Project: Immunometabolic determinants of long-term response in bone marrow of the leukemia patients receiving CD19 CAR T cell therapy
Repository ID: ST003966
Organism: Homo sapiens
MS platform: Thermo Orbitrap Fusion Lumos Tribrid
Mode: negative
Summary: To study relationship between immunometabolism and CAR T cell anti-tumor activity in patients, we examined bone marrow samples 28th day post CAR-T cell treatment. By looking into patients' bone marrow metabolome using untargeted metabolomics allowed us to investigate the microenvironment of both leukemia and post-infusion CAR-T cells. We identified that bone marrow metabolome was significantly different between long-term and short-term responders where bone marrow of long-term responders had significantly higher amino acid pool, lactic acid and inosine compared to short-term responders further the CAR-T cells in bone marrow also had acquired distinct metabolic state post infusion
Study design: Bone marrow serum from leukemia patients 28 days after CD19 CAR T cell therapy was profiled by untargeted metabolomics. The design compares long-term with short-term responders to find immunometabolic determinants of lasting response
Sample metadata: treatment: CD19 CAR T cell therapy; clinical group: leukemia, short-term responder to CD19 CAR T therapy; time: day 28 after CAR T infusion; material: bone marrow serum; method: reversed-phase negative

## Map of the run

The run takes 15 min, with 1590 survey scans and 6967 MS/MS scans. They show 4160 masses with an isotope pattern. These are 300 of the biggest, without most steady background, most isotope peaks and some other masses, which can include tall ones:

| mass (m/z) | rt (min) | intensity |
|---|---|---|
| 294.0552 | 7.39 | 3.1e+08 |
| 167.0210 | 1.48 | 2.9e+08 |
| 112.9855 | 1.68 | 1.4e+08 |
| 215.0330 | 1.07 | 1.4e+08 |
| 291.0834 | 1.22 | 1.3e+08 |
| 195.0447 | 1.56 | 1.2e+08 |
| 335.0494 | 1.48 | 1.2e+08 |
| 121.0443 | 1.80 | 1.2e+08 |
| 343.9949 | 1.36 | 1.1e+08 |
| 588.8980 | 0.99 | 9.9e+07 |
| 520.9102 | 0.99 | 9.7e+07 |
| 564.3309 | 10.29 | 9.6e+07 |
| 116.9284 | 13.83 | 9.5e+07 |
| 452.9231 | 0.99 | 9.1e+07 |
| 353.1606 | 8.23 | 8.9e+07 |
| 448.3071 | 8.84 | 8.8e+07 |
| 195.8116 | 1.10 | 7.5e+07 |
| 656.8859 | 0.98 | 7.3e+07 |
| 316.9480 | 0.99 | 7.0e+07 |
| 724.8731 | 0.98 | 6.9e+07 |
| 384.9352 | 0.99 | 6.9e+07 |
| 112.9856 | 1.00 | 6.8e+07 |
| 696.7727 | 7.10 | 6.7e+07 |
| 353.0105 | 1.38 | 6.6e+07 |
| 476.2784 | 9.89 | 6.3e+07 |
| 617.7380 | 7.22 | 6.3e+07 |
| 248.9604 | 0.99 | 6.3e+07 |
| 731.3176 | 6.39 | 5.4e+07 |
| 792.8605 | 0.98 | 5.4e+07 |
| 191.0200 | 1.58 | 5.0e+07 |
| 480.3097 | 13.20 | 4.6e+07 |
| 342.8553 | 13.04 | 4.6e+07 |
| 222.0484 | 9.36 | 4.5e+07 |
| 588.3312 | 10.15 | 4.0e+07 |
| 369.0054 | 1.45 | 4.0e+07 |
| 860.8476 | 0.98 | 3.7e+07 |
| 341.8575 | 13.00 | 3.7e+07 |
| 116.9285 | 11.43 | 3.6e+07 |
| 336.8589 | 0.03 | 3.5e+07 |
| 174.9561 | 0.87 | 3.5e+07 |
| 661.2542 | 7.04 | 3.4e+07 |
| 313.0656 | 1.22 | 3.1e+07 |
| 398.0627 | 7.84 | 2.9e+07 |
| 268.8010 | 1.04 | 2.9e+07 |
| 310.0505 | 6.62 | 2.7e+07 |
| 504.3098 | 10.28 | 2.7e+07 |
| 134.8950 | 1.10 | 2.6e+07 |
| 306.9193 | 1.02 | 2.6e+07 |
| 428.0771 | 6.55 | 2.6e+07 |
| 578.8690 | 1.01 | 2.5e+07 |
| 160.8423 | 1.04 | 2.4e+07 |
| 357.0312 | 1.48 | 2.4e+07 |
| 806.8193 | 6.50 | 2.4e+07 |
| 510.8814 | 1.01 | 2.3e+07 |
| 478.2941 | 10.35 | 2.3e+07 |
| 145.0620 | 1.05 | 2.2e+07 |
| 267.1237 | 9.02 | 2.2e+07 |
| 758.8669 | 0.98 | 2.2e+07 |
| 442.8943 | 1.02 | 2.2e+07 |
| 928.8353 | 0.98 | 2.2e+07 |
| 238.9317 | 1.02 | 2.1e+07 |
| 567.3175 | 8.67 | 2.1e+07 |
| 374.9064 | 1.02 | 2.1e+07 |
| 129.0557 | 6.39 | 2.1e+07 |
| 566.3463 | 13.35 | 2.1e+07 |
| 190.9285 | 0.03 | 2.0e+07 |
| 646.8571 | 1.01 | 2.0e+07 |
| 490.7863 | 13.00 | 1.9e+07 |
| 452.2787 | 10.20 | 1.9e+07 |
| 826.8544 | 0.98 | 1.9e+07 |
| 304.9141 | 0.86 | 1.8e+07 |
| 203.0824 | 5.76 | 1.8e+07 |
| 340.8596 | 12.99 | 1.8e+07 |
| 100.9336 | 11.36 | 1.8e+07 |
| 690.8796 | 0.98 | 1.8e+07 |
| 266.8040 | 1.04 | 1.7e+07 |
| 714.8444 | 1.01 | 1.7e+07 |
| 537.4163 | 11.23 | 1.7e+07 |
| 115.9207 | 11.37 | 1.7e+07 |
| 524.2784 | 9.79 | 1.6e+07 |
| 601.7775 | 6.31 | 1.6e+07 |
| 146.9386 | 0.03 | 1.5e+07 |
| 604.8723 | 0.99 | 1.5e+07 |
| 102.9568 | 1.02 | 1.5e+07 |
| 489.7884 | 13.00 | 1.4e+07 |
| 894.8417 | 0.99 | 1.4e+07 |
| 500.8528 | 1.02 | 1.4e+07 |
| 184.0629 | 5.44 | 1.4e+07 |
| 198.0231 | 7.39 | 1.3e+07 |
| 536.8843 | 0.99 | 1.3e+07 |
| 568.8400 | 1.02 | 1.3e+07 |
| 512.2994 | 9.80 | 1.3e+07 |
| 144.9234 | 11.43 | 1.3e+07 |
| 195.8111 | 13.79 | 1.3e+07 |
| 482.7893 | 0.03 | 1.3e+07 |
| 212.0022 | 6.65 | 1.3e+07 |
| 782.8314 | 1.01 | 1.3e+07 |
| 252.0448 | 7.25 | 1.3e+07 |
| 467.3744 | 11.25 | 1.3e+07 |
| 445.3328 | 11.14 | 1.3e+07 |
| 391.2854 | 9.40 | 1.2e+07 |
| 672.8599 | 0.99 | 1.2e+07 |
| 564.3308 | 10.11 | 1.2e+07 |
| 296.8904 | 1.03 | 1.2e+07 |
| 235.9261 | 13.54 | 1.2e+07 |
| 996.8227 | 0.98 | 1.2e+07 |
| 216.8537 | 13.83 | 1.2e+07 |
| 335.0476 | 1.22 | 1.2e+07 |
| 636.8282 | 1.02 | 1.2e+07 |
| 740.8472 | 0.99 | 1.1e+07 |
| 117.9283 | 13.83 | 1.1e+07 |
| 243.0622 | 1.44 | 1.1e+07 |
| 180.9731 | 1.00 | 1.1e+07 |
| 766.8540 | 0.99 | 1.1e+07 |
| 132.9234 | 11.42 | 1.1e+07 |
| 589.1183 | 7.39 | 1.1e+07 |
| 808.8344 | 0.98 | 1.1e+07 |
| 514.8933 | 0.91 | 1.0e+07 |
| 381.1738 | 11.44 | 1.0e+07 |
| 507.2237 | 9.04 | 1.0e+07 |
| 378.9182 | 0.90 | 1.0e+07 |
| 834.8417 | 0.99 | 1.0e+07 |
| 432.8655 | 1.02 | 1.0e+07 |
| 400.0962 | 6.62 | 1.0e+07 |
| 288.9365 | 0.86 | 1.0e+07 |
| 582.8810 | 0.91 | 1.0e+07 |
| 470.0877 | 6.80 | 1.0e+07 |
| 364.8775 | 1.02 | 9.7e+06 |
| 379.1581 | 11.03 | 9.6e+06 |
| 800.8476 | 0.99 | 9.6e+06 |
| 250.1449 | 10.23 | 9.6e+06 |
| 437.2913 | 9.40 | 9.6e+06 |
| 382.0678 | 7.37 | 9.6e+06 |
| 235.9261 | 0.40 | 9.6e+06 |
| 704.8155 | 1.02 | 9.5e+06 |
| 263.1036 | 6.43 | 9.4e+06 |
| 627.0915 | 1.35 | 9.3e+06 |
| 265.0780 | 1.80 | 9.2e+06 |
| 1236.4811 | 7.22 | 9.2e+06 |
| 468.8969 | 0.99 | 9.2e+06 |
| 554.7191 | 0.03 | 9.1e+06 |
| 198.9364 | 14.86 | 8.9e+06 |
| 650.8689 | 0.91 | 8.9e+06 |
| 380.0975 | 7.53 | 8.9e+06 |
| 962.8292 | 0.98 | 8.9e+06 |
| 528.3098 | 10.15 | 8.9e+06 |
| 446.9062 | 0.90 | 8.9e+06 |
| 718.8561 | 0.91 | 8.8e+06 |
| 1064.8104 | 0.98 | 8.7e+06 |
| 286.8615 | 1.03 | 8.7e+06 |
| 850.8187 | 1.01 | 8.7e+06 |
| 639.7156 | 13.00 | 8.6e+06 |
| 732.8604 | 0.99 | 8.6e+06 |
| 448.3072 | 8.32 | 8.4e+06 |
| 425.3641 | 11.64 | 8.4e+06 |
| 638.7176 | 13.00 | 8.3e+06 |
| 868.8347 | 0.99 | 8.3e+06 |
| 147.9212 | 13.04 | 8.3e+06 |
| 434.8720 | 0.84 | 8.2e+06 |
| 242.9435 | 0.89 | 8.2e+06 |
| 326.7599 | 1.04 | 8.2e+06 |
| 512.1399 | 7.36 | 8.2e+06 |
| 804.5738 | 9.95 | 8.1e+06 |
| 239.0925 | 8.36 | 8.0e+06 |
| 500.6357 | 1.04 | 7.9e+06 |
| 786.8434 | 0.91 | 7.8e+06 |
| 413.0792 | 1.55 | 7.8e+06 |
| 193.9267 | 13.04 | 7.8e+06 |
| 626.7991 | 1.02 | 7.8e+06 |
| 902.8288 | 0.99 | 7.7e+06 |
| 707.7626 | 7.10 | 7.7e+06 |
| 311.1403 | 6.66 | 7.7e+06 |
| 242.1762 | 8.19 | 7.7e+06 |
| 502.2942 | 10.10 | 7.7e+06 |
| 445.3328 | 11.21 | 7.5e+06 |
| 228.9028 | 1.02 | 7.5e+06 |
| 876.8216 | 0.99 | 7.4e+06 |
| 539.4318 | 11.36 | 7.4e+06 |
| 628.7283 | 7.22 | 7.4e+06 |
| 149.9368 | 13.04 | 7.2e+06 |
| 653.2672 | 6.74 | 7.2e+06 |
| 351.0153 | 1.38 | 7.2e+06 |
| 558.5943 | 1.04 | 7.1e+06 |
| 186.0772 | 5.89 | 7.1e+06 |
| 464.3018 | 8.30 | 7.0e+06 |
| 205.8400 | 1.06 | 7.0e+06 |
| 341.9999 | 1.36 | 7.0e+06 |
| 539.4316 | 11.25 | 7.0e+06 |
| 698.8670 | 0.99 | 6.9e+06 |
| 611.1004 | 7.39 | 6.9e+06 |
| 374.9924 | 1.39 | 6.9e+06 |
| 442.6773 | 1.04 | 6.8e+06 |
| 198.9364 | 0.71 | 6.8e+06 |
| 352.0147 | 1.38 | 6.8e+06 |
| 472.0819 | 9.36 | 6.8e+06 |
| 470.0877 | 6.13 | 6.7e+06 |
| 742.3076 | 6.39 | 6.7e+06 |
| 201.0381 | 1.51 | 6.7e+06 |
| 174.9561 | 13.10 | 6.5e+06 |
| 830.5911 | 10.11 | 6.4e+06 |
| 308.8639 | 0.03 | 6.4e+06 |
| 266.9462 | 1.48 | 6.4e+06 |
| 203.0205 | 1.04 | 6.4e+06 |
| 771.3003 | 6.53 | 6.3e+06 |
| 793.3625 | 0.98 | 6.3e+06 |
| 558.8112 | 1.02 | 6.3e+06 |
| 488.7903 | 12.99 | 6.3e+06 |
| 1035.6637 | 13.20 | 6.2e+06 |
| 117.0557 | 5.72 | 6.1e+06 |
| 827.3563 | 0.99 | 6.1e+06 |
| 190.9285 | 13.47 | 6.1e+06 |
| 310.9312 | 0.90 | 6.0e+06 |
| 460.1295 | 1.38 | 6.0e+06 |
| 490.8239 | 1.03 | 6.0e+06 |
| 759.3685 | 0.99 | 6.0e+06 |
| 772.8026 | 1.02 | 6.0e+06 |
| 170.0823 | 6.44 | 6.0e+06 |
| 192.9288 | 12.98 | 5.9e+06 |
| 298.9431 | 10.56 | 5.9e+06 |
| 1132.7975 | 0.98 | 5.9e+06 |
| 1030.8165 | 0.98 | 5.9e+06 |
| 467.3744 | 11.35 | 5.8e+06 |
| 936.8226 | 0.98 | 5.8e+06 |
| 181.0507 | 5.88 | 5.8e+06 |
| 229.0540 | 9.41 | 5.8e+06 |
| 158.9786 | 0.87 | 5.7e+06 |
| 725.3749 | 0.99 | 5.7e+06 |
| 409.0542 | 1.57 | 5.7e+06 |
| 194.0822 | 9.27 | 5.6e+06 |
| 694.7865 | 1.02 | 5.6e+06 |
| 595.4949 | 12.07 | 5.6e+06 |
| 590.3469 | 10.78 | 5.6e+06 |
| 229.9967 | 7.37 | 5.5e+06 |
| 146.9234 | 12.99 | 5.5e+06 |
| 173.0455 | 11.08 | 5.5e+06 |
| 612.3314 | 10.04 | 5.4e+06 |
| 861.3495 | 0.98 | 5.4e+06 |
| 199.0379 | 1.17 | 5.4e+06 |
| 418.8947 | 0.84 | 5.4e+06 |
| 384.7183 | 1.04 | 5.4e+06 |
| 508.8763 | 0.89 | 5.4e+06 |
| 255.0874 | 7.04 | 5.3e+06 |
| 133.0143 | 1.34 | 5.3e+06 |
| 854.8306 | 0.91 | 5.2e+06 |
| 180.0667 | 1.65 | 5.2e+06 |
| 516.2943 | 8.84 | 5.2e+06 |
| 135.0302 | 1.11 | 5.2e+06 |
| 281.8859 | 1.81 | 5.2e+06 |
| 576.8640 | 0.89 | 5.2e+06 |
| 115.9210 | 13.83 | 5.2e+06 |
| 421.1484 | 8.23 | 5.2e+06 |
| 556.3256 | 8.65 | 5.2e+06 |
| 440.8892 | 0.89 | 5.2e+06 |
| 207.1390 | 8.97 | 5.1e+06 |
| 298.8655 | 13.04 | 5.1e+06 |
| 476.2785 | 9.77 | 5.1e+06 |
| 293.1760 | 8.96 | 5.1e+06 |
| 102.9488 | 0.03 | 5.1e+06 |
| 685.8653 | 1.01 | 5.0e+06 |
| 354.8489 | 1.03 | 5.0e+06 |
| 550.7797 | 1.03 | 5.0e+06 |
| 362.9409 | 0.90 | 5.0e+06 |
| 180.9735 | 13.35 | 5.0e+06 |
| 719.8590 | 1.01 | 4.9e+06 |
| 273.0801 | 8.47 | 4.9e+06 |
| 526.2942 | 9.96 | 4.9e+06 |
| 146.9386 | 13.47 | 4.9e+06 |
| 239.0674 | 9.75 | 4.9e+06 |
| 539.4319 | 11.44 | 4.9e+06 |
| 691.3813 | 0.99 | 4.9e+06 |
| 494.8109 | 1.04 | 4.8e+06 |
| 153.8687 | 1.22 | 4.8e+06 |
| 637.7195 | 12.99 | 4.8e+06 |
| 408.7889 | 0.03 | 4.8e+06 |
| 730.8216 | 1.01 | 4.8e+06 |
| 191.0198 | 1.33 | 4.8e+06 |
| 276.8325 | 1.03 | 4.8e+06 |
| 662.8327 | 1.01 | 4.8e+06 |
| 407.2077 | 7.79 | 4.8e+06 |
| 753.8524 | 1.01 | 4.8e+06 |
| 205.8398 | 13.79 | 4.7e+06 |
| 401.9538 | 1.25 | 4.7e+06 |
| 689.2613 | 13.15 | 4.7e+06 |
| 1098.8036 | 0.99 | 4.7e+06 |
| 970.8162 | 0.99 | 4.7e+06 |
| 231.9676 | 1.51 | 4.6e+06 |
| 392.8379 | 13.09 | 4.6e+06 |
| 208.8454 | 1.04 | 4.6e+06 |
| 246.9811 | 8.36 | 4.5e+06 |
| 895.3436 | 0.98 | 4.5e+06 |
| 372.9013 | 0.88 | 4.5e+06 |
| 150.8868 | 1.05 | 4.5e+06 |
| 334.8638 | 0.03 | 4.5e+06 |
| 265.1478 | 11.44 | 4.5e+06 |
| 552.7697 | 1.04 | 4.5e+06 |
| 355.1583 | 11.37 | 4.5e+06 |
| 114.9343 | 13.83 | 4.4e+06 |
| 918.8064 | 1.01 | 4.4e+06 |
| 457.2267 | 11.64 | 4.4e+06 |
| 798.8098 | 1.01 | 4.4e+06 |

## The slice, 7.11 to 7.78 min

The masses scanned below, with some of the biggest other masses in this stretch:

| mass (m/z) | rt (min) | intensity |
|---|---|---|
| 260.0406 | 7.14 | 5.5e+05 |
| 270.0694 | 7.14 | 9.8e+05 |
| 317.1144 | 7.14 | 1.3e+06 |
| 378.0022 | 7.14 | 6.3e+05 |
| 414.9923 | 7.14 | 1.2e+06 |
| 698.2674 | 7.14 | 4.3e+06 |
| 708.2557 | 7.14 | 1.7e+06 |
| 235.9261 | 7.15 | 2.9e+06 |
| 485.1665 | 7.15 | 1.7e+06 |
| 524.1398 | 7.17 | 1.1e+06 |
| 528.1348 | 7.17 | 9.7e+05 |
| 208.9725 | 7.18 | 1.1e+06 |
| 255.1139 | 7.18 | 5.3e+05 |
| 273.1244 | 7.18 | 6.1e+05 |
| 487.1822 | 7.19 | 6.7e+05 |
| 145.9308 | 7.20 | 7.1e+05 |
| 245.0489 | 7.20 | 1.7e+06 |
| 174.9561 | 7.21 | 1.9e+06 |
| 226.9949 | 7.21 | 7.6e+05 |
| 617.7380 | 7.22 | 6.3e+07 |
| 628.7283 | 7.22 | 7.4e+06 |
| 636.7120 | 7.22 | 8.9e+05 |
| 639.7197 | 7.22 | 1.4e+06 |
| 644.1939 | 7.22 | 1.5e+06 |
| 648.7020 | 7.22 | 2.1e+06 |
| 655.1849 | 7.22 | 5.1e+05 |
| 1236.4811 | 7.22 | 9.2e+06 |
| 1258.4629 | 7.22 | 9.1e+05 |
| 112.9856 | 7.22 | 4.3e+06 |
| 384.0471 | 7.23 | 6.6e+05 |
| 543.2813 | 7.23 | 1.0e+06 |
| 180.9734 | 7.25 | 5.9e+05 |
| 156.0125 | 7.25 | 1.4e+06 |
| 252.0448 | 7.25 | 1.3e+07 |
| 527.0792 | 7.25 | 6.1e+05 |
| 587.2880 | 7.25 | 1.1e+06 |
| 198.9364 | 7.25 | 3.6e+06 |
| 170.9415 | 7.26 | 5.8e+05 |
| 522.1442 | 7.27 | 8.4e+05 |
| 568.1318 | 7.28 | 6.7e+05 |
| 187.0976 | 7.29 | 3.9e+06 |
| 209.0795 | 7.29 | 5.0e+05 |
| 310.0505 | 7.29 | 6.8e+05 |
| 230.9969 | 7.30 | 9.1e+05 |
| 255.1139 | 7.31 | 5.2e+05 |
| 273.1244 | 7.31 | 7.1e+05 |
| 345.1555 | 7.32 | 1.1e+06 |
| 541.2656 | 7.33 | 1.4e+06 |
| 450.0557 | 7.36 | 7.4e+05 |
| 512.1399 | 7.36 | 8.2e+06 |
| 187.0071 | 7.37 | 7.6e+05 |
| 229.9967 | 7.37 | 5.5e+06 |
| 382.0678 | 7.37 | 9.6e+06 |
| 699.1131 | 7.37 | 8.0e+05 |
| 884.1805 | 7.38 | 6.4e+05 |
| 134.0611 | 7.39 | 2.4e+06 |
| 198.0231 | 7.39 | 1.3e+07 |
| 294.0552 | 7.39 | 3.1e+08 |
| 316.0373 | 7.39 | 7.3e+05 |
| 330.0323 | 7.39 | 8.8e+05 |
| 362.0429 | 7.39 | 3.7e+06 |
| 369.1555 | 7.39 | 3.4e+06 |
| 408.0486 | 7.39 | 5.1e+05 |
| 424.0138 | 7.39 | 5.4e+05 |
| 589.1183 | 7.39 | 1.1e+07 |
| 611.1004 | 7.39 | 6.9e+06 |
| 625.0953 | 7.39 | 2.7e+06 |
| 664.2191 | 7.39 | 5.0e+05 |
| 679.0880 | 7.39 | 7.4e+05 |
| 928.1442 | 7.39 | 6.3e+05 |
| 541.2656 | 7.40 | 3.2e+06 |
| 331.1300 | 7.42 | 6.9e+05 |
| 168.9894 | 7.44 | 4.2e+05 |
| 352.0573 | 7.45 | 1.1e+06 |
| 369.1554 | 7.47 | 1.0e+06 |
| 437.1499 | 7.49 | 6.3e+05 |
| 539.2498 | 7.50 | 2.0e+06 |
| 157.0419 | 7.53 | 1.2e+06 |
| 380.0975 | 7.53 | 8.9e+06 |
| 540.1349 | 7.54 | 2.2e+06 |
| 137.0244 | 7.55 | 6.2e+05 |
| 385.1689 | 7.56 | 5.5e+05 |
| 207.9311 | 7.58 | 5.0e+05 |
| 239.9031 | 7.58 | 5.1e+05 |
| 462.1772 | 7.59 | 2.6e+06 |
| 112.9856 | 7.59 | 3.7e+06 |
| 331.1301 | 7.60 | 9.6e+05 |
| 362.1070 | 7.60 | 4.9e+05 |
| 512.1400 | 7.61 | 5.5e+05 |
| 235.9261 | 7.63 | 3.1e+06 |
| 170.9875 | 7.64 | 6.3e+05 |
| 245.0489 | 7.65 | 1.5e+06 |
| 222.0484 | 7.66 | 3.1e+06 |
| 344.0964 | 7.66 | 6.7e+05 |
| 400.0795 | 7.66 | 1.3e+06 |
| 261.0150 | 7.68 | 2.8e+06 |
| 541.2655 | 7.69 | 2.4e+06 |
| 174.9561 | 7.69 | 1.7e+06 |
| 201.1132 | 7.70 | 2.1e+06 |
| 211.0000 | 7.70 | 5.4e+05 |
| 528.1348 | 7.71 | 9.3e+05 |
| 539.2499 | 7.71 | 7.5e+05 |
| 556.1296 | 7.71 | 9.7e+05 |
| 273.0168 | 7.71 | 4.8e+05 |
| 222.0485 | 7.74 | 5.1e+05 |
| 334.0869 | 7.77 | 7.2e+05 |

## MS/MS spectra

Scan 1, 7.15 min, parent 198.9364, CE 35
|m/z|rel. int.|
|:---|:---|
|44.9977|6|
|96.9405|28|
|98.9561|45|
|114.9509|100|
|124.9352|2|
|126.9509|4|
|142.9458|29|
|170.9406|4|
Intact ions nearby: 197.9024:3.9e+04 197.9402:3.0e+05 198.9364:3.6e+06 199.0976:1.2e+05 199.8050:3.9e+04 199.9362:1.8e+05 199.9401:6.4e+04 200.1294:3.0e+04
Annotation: Likely inorganic or metal-containing ion. (p = 0.80)

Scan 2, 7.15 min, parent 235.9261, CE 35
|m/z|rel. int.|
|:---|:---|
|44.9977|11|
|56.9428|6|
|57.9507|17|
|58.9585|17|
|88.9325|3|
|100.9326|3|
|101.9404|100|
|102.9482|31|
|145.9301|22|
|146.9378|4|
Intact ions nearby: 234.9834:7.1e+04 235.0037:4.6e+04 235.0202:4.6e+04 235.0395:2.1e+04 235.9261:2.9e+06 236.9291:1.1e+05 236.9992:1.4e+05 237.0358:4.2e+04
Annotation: Likely inorganic or metal-containing ion. (p = 0.80)

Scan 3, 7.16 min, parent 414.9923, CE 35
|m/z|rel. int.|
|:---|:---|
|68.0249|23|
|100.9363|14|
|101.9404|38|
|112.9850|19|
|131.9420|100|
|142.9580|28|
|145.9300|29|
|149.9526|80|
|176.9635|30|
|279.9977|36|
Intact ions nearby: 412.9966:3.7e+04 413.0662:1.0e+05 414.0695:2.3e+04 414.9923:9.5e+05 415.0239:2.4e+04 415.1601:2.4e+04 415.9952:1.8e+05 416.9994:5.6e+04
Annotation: Likely inorganic or metal-containing ion. (p = 0.80)

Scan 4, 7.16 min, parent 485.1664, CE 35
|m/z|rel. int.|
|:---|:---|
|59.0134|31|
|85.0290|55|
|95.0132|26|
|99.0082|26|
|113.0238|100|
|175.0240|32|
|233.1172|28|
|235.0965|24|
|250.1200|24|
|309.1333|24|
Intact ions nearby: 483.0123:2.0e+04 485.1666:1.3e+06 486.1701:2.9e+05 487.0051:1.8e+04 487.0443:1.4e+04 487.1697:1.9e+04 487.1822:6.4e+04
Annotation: Ion C22H29O12-, likely [M-H]- of C22H30O12; structure open. (p = 0.99)

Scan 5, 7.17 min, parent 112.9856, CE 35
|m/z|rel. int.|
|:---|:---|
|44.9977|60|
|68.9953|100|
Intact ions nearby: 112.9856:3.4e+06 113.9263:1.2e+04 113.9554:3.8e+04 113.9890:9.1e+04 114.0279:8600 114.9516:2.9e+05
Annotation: Likely Trifluoroacetic acid, O=C(O)C(F)(F)F (C2HF3O2, [M-H]-). (p = 0.81). Class: Carboxylic acids and derivatives.
Possible structures for C2HF3O2 [M-H]- (probability): Trifluoroacetic acid, O=C(O)C(F)(F)F, p=0.81; not listed, p=0.19

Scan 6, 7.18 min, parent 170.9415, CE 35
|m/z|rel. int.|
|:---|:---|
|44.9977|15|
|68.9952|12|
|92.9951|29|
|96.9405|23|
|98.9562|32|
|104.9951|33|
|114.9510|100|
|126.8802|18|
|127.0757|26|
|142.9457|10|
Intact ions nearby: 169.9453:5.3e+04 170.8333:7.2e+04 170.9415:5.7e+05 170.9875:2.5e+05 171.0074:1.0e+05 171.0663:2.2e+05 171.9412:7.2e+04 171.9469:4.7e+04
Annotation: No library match. No formula scored well. The spectrum may be mixed.

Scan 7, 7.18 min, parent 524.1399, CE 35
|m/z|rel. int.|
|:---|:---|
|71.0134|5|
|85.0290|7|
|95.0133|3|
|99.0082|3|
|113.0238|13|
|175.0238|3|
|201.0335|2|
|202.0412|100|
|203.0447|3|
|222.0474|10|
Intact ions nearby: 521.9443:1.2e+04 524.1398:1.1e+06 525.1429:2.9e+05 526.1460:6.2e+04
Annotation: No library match. No formula scored well.

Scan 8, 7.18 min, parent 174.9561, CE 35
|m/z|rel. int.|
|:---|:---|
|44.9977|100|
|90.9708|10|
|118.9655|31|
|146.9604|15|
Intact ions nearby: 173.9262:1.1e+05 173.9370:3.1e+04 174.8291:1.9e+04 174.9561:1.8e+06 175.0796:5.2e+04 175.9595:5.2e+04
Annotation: Likely inorganic or metal-containing ion. (p = 0.80)

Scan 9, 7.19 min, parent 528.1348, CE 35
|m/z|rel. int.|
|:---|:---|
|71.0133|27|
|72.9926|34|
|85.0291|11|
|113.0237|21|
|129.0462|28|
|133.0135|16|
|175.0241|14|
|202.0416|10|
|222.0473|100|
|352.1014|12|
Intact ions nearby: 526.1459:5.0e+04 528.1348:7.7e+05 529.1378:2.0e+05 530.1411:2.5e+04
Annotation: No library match. No formula scored well. Losses from the precursor: C6H8O6 to 352.1014.

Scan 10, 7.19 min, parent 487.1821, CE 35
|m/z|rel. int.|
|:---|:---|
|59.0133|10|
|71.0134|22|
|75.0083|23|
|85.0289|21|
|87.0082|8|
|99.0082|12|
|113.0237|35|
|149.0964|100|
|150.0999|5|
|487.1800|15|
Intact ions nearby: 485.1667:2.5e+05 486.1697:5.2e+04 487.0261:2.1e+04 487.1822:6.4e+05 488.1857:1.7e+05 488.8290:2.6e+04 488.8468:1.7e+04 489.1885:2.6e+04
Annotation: Ion C22H31O12-, likely [M-H]- of C22H32O12; structure open. (p = 0.99)

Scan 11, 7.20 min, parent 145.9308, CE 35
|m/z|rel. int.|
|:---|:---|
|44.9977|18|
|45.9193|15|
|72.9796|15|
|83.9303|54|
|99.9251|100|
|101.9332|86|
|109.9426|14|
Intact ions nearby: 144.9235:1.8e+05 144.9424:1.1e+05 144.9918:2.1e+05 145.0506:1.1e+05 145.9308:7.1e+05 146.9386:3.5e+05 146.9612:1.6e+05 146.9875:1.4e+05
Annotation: Likely inorganic or metal-containing ion. (p = 0.80)

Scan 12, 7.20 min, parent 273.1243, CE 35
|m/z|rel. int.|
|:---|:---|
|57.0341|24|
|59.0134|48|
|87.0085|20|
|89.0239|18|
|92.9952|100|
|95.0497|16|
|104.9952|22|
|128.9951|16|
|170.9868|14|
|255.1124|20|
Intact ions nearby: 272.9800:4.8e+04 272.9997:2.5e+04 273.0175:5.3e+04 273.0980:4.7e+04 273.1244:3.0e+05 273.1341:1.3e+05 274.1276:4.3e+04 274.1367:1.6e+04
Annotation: Ion formula probably C15H17N2O3-. Another ion of the same compound would help confirm this. Much of the strong signal is not assigned to this ion. The spectrum may be mixed.

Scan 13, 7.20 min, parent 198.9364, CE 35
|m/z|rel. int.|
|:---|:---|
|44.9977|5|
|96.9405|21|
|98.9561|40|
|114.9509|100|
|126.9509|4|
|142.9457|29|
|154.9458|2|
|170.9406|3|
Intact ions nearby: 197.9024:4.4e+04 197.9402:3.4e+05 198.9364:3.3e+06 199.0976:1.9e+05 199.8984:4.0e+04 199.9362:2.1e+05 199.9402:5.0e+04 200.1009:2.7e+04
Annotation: Likely inorganic or metal-containing ion. (p = 0.80)

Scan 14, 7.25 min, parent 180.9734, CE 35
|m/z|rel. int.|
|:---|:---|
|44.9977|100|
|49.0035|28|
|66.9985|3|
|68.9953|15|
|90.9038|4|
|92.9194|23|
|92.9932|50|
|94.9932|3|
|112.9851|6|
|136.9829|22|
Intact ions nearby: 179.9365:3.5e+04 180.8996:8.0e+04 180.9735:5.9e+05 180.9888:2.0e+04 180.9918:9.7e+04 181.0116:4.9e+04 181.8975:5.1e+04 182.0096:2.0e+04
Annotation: Ion formula probably C3HF3NaO4-. Another ion of the same compound would help confirm this. (p = 0.50)

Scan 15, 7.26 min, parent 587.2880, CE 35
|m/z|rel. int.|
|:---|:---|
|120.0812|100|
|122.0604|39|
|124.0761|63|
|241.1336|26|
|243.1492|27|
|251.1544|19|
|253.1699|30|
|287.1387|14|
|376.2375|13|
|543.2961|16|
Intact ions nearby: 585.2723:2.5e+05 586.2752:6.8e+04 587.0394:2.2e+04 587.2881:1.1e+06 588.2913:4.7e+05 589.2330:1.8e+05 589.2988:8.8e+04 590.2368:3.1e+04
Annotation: Ion C33H39N4O6-, likely [M-H]- of C33H40N4O6; structure open. (p = 0.98) Class: Tetrapyrroles and derivatives.

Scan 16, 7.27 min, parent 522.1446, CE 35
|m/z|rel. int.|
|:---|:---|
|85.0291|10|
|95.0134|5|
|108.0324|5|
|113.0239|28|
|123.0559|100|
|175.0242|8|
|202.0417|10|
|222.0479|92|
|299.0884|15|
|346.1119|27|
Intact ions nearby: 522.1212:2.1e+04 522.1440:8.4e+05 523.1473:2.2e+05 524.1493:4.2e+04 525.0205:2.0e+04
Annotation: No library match. No formula scored well.

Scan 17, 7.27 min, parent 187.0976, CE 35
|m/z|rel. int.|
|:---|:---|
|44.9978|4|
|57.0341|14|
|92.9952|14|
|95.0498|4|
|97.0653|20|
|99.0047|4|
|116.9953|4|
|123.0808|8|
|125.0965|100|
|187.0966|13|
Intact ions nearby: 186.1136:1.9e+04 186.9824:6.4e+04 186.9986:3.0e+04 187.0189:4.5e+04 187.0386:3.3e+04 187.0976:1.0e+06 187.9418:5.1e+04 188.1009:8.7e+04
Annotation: [M-H]- of Azelaic acid (C9H16O4); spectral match. O=C(O)CCCCCCCC(=O)O Lipid shorthand: FA 9:1;O2. The isomer Aspinonene (CC(O)C=CC(O)(CO)C1OC1C) fits about as well.

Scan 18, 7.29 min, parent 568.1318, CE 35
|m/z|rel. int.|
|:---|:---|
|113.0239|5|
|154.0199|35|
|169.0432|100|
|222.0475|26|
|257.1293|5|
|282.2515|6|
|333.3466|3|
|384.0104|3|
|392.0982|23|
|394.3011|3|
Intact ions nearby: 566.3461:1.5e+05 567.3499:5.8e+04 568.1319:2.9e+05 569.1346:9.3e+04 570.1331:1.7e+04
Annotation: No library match. No formula scored well. Losses from the precursor: C6H8O6 to 392.0982.

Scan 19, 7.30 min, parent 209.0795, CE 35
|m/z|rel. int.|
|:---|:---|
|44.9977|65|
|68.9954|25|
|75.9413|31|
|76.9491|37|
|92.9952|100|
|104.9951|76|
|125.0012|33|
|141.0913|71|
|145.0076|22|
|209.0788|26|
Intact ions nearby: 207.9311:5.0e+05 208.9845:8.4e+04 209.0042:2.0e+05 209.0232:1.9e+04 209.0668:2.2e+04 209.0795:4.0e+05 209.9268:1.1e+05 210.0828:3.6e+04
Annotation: Appears at about the same time as scan 17, and the two masses fit one molecule, C9H16O4, as [M-H]- there and [M+Na-2H]- here. The ion is then C9H14NaO4-.

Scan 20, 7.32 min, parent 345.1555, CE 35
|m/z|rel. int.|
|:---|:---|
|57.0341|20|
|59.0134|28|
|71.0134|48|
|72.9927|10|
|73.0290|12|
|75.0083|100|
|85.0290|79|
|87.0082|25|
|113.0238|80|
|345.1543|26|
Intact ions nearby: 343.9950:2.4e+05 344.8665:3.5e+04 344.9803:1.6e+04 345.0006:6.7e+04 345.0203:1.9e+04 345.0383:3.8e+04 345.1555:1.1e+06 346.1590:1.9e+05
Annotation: Ion C16H25O8-, likely [M-H]- of C16H26O8; structure open. (p = 0.93)

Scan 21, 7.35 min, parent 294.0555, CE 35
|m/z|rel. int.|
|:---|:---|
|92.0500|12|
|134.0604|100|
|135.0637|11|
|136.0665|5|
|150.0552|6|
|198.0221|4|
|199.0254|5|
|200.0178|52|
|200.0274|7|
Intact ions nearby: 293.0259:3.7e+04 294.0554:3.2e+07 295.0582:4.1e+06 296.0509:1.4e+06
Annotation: [M-H]- of C12H13N3O4S: Acetyl-sulfamethoxazole, CC(=O)Nc1ccc(S(=O)(=O)Nc2cc(C)on2)cc1, or an isomer much like it. (p = 1.00). Class: Benzene and substituted derivatives.
Possible structures for C12H13N3O4S [M-H]- (probability): Acetyl-sulfamethoxazole, CC(=O)Nc1ccc(S(=O)(=O)Nc2cc(C)on2)cc1, p=0.49; not listed, p=0.51

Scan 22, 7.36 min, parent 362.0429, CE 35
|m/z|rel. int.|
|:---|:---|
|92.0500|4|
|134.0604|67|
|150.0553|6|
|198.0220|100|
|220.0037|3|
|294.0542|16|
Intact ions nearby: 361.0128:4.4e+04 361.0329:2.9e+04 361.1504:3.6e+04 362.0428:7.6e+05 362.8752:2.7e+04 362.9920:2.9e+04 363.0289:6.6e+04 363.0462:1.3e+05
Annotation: Elutes with scan 21, and the two masses fit one molecule, C12H13N3O4S, as [M-H]- there and [M-H+HCOONa]- here. That would make the ion C13H13N3NaO6S-.

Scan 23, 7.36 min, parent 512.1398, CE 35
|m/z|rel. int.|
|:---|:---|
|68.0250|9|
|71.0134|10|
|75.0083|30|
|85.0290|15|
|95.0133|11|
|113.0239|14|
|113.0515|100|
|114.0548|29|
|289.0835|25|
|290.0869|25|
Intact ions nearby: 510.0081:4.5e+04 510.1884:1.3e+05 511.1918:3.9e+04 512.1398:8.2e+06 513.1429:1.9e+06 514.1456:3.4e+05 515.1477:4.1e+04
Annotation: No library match. No formula scored well.

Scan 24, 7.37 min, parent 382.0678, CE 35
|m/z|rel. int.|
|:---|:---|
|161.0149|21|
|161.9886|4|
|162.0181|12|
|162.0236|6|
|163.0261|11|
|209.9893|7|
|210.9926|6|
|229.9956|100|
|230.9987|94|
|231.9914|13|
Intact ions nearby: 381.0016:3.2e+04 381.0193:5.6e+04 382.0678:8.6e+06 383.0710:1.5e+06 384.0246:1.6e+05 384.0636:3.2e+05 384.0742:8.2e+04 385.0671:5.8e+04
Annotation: Formula C16H15F2N3O4S, ion [M-H]-. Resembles Pantoprazole (COc1ccnc(CS(=O)c2nc3ccc(OC(F)F)cc3[nH]2)c1OC) but not peak for peak; possibly an isomer. Class: Benzimidazoles.

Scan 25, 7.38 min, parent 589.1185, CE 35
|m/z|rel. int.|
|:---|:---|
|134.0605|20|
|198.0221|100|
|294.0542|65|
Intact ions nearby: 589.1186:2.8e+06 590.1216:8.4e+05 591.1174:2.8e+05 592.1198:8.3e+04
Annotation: Elutes with scan 21, and together they fit one molecule, C12H13N3O4S, as [M-H]- there and [2M-H]- here. So this ion is probably C24H25N6O8S2-.

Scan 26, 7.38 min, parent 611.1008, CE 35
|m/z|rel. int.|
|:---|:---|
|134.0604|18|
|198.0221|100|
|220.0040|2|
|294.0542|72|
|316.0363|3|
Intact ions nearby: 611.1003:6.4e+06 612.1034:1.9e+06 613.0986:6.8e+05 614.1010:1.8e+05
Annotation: Comes out with scan 21, and the two masses fit one molecule, C12H13N3O4S, as [M-H]- there and [2M+Na-2H]- here. So this ion is probably C24H24N6NaO8S2-.

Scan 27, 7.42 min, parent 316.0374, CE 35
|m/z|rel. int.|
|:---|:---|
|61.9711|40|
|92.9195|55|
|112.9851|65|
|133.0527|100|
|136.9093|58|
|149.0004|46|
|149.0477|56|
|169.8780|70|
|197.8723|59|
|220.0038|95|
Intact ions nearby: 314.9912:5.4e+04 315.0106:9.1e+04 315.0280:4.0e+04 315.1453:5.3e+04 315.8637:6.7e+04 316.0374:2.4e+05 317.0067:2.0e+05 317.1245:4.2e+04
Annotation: Elutes with scan 21, and the two masses fit one molecule, C12H13N3O4S, as [M-H]- there and [M+Na-2H]- here. Likely Acetyl-sulfamethoxazole, CC(=O)Nc1ccc(S(=O)(=O)Nc2cc(C)on2)cc1 (C12H13N3O4S, [M+Na-2H]-). (p = 0.85) Class: Benzene and substituted derivatives. Another ion of the same compound would help confirm this.

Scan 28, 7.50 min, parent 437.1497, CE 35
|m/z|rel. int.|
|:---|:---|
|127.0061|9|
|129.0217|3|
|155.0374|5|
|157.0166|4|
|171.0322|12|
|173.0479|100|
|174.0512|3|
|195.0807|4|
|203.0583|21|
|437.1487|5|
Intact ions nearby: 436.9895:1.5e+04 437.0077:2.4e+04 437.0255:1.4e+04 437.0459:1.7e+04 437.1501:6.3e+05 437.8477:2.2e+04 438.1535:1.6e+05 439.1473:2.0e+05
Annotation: Tentatively CCCC(O)c1nc(Cl)c(CO)n1Cc1ccc(-c2ccccc2-c2nn[nH]n2)cc1 or a related isomer (C22H23ClN6O2, [M-H]-). (p = 0.50).
Possible structures for C22H23ClN6O2 [M-H]- (probability): CCCC(O)c1nc(Cl)c(CO)n1Cc1ccc(-c2ccccc2-c2nn[nH]n2)cc1, p=0.34; CC(O)CCc1nc(Cl)c(CO)n1Cc1ccc(-c2ccccc2-c2nn[nH]n2)cc1, p=0.09; not listed, p=0.57

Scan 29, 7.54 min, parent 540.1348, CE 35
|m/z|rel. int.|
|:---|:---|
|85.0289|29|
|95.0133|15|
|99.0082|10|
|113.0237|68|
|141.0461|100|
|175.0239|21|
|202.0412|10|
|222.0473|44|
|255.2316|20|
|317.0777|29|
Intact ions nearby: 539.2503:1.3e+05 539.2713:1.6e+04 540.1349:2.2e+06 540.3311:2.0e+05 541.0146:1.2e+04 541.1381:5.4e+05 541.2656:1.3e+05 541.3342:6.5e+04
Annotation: Ion formula probably C22H21F3N5O8-. (p = 0.74) Class: Organooxygen compounds.

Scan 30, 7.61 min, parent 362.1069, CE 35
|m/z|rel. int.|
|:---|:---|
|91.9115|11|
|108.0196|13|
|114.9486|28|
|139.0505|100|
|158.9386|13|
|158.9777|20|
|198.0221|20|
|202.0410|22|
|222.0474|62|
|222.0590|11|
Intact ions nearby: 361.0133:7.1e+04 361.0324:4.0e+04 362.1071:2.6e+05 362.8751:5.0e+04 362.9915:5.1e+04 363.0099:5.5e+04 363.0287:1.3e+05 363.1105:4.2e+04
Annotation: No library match. No formula scored well.

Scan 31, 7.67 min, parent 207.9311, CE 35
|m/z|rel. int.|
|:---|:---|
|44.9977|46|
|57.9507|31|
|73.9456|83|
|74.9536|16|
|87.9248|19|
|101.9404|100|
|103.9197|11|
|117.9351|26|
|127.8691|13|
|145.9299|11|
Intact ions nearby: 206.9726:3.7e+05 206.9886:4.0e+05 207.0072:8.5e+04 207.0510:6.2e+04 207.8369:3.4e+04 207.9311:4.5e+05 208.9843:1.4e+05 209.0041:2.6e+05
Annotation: Likely inorganic or metal-containing ion. (p = 0.80)

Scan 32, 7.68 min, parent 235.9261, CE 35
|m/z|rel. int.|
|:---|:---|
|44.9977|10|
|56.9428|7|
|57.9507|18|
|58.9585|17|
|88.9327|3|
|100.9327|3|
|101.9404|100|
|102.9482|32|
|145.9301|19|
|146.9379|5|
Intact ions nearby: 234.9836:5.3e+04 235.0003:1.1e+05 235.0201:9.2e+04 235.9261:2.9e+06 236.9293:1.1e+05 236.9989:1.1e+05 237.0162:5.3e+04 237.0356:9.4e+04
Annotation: Likely inorganic or metal-containing ion. (p = 0.80)

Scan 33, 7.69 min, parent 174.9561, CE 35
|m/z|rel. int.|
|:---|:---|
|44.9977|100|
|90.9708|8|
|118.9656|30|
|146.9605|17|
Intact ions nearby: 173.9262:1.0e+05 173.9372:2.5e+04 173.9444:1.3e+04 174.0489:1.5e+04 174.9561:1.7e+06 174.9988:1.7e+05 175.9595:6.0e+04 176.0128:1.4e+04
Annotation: Likely inorganic or metal-containing ion. (p = 0.80)

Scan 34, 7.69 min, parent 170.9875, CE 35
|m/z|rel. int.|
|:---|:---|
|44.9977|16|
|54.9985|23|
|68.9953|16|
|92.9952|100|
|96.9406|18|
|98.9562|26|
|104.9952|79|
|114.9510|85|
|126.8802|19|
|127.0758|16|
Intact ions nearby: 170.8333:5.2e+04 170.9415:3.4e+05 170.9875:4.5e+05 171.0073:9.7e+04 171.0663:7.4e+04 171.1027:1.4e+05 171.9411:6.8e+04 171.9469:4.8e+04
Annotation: Ion formula probably C5F5O-. This spectrum alone may not be enough to confirm it. (p = 0.68) The spectrum may be mixed.

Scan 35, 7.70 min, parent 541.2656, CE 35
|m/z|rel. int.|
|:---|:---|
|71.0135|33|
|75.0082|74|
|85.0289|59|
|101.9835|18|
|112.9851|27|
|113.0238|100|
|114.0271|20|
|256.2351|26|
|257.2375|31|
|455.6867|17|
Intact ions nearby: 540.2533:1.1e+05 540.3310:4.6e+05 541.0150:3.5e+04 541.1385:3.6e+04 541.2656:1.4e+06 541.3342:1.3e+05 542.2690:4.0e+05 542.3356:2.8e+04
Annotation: Ion formula probably C27H41O11-. (p = 0.73)

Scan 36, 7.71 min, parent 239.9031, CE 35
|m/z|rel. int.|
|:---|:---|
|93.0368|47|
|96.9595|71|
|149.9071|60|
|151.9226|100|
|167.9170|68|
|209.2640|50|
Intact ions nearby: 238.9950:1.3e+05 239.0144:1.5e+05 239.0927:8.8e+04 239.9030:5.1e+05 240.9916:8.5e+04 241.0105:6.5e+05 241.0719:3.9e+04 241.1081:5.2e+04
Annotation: Likely inorganic or metal-containing ion. (p = 0.80)

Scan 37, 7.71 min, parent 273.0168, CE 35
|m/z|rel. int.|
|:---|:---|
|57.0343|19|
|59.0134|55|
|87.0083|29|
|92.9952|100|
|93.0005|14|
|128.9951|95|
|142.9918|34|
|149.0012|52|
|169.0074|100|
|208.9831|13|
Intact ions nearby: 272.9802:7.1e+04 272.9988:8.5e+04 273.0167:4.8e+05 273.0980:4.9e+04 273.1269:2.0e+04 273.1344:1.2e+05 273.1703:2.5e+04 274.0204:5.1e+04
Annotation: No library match. No formula scored well.

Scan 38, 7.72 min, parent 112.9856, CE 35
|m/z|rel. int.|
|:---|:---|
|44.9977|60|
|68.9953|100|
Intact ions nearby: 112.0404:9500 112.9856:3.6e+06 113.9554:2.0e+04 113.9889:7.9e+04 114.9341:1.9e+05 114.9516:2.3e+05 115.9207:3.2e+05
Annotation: Likely Trifluoroacetic acid, O=C(O)C(F)(F)F (C2HF3O2, [M-H]-). (p = 0.81). Class: Carboxylic acids and derivatives.
Possible structures for C2HF3O2 [M-H]- (probability): Trifluoroacetic acid, O=C(O)C(F)(F)F, p=0.81; not listed, p=0.19

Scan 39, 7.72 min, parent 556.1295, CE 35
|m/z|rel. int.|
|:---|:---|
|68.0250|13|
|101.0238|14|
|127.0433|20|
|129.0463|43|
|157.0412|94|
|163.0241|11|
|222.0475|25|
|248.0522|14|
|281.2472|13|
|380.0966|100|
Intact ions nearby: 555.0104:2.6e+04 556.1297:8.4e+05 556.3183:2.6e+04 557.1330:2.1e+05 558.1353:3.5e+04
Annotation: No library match. No formula scored well.

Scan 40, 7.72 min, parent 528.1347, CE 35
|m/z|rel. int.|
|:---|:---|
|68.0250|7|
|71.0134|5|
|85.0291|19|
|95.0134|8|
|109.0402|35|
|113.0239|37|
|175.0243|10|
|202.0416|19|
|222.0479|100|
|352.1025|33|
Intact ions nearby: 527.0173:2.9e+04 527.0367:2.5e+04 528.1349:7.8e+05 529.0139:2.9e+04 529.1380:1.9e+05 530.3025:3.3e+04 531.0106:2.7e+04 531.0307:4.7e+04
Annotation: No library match. No formula scored well.

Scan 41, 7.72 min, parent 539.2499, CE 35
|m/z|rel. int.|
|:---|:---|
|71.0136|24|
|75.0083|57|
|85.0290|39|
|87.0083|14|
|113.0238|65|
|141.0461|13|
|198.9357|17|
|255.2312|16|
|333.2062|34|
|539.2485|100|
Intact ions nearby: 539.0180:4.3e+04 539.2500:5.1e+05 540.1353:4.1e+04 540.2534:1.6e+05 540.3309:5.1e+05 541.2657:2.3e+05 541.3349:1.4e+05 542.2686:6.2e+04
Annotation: Ion formula probably C27H39O11-. (p = 0.77)

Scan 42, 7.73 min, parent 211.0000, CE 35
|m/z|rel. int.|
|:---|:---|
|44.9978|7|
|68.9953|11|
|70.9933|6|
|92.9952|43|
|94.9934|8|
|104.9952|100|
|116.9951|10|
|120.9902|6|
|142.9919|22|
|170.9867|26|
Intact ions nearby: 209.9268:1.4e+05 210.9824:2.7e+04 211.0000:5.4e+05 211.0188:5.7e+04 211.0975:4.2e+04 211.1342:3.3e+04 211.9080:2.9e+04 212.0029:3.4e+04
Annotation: Ion formula probably C5H2F7O-. (p = 0.86)

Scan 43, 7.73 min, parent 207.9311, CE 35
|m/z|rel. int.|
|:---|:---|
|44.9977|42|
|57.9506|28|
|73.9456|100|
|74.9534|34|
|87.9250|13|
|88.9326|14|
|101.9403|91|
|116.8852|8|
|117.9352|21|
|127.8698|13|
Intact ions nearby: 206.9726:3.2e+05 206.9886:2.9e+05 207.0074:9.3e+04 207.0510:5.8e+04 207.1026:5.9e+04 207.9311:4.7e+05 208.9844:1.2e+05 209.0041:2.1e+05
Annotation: Likely inorganic or metal-containing ion. (p = 0.80)

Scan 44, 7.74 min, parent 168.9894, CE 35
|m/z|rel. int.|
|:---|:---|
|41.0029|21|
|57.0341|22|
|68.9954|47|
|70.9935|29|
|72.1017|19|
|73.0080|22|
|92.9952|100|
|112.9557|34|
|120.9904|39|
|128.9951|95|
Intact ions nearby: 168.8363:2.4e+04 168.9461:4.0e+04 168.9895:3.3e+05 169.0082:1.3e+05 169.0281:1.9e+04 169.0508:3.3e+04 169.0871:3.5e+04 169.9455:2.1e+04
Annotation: Ion formula probably C3F7-. Much of the strong signal is not assigned to this ion.

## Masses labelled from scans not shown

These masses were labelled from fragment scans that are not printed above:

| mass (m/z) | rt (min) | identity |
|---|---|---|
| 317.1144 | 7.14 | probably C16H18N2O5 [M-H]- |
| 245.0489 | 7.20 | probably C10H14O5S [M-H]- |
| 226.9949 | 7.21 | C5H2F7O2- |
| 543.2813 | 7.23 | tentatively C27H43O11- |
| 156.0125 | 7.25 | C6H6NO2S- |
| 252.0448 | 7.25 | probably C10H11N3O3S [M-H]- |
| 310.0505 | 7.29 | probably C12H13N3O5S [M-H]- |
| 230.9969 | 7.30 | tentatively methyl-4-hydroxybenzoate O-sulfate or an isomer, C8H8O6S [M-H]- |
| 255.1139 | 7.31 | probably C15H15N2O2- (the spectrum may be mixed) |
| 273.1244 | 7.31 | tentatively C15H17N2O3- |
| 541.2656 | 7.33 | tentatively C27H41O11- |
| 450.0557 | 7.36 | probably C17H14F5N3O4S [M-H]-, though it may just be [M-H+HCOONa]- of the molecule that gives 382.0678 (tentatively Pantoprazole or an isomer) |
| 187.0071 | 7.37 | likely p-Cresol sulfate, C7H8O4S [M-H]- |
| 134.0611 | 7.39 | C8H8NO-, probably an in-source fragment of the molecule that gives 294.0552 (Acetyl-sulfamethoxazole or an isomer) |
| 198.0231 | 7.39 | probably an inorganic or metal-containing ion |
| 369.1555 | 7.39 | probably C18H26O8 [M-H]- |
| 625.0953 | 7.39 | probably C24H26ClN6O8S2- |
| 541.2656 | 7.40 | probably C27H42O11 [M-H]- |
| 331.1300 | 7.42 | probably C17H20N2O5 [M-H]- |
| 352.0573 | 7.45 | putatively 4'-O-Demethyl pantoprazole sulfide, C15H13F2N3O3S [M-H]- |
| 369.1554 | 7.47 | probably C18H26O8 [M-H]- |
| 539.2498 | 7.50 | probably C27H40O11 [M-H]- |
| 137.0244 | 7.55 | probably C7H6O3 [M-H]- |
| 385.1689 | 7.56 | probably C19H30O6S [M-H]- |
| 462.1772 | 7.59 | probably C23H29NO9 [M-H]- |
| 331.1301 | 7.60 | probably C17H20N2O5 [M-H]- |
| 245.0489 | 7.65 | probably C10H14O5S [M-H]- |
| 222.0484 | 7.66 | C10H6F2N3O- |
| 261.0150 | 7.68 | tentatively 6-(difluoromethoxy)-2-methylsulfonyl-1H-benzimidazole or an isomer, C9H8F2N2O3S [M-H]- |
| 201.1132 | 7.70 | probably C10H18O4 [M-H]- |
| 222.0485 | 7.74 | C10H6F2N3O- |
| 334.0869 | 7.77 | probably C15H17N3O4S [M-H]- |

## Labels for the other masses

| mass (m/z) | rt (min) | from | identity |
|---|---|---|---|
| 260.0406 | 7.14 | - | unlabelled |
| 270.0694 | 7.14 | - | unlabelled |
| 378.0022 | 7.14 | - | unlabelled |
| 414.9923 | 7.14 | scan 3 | probably an inorganic or metal-containing ion |
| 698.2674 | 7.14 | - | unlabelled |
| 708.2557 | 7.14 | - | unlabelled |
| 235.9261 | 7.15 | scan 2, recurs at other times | probably an inorganic or metal-containing ion (perhaps background, or a peak's tail) |
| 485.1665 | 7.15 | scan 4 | probably C22H30O12 [M-H]- |
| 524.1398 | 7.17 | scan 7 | unlabelled |
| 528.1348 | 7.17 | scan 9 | unlabelled |
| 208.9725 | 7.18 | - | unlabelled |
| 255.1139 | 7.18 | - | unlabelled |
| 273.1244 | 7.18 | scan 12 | tentatively C15H17N2O3- (the spectrum may be mixed) |
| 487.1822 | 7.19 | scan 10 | probably C22H32O12 [M-H]- |
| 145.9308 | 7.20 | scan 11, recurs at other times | probably an inorganic or metal-containing ion (perhaps background, or a peak's tail) |
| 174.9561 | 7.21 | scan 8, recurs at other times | probably an inorganic or metal-containing ion (perhaps background, or a peak's tail) |
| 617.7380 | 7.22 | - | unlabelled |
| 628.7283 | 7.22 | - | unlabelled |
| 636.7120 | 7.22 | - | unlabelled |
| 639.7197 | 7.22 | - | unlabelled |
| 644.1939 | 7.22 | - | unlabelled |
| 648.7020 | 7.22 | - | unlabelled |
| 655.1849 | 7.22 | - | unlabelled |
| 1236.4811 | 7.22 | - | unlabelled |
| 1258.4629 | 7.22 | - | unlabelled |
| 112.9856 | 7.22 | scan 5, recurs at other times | likely Trifluoroacetic acid, C2HF3O2 [M-H]-, usually a lab contaminant (perhaps background, or a peak's tail) |
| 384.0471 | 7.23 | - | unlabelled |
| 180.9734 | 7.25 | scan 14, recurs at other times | tentatively C3HF3NaO4- (perhaps background, or a peak's tail) |
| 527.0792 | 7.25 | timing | probably [2M+Na-2H]- of the molecule that gives 252.0448 (C10H11N3O3S) |
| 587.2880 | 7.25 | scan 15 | probably C33H40N4O6 [M-H]- |
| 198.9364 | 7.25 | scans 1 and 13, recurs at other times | probably an inorganic or metal-containing ion (perhaps background, or a peak's tail) |
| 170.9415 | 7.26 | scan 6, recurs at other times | unlabelled (perhaps background, or a peak's tail) |
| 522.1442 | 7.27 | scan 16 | unlabelled |
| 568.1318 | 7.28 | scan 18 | unlabelled |
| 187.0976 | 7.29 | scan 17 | putatively Azelaic acid or an isomer, C9H16O4 [M-H]- |
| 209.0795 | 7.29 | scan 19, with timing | probably [M+Na-2H]- of the molecule that gives 187.0976 (putatively Azelaic acid or an isomer) |
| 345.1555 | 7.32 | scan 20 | probably C16H26O8 [M-H]- |
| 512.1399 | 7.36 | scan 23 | unlabelled |
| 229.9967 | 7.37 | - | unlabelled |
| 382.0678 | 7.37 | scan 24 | tentatively Pantoprazole or an isomer, C16H15F2N3O4S [M-H]- |
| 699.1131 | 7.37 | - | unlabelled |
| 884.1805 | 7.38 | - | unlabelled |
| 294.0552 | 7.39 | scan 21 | Acetyl-sulfamethoxazole or an isomer, C12H13N3O4S [M-H]- |
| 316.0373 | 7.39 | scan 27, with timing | probably [M+Na-2H]- of the molecule that gives 294.0552 (Acetyl-sulfamethoxazole or an isomer) |
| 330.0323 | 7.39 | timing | probably [M+Cl]- of the molecule that gives 294.0552 (Acetyl-sulfamethoxazole or an isomer) |
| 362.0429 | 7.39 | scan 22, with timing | probably [M-H+HCOONa]- of the molecule that gives 294.0552 (Acetyl-sulfamethoxazole or an isomer) |
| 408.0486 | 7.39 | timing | probably [M+CF3COO]- of the molecule that gives 294.0552 (Acetyl-sulfamethoxazole or an isomer) |
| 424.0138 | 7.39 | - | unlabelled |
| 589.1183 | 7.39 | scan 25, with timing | probably [2M-H]- of the molecule that gives 294.0552 (Acetyl-sulfamethoxazole or an isomer) |
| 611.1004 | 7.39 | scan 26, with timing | probably [2M+Na-2H]- of the molecule that gives 294.0552 (Acetyl-sulfamethoxazole or an isomer) |
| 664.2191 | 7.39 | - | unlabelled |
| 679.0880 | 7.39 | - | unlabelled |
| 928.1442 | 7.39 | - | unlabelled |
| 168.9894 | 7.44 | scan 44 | tentatively C3F7- (the spectrum may be mixed) |
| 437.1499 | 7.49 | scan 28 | tentatively CCCC(O)c1nc(Cl)c(CO)n1Cc1ccc(-c2ccccc2-c2nn[nH]n2)cc1 or an isomer, C22H23ClN6O2 [M-H]- |
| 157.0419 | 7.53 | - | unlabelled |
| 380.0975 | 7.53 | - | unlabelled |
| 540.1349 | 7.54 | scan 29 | tentatively C22H21F3N5O8- |
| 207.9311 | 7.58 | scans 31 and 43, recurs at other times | probably an inorganic or metal-containing ion (perhaps background, or a peak's tail) |
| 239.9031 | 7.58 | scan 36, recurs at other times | probably an inorganic or metal-containing ion (perhaps background, or a peak's tail) |
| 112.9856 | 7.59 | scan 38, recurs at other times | likely Trifluoroacetic acid, C2HF3O2 [M-H]-, usually a lab contaminant (perhaps background, or a peak's tail) |
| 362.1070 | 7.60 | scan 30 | unlabelled |
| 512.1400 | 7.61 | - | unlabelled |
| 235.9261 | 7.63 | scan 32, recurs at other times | probably an inorganic or metal-containing ion (perhaps background, or a peak's tail) |
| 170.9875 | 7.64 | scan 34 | tentatively C5F5O- (the spectrum may be mixed) |
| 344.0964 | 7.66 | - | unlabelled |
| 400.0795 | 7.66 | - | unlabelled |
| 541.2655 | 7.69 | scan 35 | tentatively C27H41O11- |
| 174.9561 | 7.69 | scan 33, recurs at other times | probably an inorganic or metal-containing ion (perhaps background, or a peak's tail) |
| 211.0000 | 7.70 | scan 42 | tentatively C5H2F7O- |
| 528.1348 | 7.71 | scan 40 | unlabelled |
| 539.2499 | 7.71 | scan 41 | tentatively C27H39O11- |
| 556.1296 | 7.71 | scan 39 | unlabelled |
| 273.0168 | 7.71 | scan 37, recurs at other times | unlabelled (perhaps background, or a peak's tail) |

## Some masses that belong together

- At 7.25 min, 2 masses probably come from one molecule, C10H11N3O3S: 252.0448 [M-H]- and 527.0792 [2M+Na-2H]-.
- At 7.29 min, 2 masses probably come from one molecule, putatively Azelaic acid or an isomer (C9H16O4): 187.0976 [M-H]- and 209.0795 [M+Na-2H]-.
- At 7.39 min, 8 masses probably come from one molecule, Acetyl-sulfamethoxazole or an isomer (C12H13N3O4S): 294.0552 [M-H]-, 330.0323 [M+Cl]-, 316.0373 [M+Na-2H]-, 362.0429 [M-H+HCOONa]-, 408.0486 [M+CF3COO]-, 589.1183 [2M-H]-, 611.1004 [2M+Na-2H]- and 134.0611 fragment.